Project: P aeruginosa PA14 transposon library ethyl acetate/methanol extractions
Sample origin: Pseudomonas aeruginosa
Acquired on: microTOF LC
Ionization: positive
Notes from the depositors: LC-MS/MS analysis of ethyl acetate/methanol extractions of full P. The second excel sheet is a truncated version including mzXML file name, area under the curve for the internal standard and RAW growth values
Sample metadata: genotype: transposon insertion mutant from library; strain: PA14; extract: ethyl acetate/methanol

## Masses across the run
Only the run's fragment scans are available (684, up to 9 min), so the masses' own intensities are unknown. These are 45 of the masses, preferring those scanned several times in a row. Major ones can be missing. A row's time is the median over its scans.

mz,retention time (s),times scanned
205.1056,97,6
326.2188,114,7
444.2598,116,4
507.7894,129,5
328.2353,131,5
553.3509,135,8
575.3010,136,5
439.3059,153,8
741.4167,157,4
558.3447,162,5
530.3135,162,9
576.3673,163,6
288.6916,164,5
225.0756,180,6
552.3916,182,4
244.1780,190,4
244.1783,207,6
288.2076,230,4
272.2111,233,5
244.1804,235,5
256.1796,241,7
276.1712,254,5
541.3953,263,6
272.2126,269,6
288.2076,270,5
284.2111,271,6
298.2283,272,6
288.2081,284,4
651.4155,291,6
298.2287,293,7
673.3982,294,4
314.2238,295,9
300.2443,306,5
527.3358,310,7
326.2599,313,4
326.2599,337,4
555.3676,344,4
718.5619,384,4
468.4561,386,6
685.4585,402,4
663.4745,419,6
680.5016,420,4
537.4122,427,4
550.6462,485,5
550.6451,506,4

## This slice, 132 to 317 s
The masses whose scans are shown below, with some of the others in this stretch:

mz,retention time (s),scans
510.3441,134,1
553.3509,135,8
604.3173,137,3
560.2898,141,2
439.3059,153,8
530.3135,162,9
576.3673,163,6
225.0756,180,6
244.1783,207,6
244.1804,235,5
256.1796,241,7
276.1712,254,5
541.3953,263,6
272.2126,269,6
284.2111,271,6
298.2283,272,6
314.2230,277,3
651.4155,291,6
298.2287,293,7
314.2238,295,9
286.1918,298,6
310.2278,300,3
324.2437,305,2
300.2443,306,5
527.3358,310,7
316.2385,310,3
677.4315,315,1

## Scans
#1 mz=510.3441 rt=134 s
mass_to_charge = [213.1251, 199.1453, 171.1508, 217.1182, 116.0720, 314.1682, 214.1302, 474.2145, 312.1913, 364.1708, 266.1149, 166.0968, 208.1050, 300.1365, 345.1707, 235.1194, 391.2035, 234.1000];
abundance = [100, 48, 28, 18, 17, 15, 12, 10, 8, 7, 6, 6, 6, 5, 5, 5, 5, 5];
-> Best ion formula, uncertain: C28H48NO7+. The call may need more than this one scan. Much of the strong signal is not assigned to this ion.

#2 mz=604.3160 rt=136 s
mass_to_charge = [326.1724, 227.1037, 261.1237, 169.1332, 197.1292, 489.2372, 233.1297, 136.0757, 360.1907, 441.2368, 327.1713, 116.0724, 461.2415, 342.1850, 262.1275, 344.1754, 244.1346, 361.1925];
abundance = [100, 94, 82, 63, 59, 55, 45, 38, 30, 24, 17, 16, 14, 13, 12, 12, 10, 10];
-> Tentatively CC(C)C(N)C(=O)N1CCCC1C(=O)NC(Cc1ccc(O)cc1)C(=O)N1CCCC1C(=O)NC(CCC(N)=O)C(=O)O or a related isomer (C29H42N6O8, [M+H]+). What was isolated is the M+1 isotope of that ion. (p = 0.54)

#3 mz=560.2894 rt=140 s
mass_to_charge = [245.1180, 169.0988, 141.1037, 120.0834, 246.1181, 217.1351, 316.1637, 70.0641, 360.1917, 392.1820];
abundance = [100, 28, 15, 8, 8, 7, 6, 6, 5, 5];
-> Best ion formula, uncertain: C24H42N5O10+. A better scan would help confirm this. (p = 0.66).
Peaks: 70.0641: C4H8N+; 141.1037: C7H13N2O+; 169.0988: C8H13N2O2+; 217.1351: C13H17N2O+; 245.1180: C15H17O3+; 246.1181: C8H16N5O4+
Ranked candidates for C24H41N5O10 [M+H]+: CCC(C)C(NC(=O)C(CCC(=O)O)NC(=O)C(N)C(C)O)C(=O)N1CCCC1C(=O)NC(C(=O)O)C(C)O (in silico): 0.08; CC(C)CC(NC(=O)C(CCC(=O)O)NC(=O)C(N)C(C)O)C(=O)N1CCCC1C(=O)NC(C(=O)O)C(C)O (in silico): 0.05; something else: 0.87

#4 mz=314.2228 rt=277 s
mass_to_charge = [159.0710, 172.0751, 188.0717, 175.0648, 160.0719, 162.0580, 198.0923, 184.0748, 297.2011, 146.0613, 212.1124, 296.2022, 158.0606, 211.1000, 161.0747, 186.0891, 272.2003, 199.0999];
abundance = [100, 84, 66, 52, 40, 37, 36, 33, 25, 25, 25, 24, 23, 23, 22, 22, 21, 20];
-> Probably not a sample metabolite as such: calcium adduct ion, CaC17H33NNa+. (p = 0.66)

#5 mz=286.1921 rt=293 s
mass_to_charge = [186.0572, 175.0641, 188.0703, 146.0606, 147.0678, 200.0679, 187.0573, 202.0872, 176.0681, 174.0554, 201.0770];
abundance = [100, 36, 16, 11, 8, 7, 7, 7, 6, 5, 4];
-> Probably not a sample metabolite as such: calcium adduct ion, CaC17H28N+. (p = 0.81)

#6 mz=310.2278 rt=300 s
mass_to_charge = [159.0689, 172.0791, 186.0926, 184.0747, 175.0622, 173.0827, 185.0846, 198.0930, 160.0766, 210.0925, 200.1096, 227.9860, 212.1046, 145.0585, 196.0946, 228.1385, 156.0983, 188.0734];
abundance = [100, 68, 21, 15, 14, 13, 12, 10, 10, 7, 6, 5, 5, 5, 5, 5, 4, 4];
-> Probably not a sample metabolite as such: calcium adduct ion, CaC16H34N2O+. (p = 0.59)

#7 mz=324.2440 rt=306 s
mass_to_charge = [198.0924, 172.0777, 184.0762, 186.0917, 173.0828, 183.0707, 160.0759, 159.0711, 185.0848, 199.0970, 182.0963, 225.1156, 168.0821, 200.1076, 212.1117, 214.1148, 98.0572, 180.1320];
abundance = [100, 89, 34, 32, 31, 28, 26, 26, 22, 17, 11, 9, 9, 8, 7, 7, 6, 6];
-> Probably not a sample metabolite as such: calcium adduct ion, CaC17H36N2O+. (p = 0.51)

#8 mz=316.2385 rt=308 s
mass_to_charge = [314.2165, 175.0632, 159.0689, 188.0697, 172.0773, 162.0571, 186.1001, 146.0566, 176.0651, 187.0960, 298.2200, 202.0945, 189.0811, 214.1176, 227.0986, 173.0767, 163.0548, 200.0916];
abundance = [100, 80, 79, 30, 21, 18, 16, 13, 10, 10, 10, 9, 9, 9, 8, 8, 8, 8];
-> Probably not a sample metabolite as such: magnesium adduct ion, MgC16H33N2ONa+. (p = 0.55)

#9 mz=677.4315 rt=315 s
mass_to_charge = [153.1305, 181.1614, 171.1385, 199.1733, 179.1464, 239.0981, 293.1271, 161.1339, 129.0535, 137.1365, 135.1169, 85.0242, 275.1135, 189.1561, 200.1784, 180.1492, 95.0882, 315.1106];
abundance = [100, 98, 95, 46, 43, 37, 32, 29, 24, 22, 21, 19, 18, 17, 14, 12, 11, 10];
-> Best ion formula, uncertain: C42H58N2NaO4+. Another ion of the same compound would help confirm this. Much of the strong signal is not assigned to this ion.

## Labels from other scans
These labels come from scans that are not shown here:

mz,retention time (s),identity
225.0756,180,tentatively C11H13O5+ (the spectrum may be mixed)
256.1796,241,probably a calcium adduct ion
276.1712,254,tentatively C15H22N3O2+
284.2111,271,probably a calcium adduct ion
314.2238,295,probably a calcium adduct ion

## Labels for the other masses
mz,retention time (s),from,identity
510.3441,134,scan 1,tentatively C28H48NO7+ (the spectrum may be mixed)
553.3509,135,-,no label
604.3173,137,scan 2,perhaps an isotope peak of C29H43N6O8+
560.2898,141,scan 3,tentatively C24H42N5O10+
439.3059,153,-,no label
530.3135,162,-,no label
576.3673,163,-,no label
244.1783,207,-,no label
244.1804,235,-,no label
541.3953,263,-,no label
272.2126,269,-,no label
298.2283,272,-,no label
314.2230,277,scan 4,probably a calcium adduct ion
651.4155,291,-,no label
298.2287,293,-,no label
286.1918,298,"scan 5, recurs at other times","probably a calcium adduct ion (perhaps background, or a peak's tail)"
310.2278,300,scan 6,probably a calcium adduct ion
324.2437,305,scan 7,probably a calcium adduct ion
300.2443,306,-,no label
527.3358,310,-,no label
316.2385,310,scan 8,probably a magnesium adduct ion
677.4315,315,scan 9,tentatively C42H58N2NaO4+ (the spectrum may be mixed)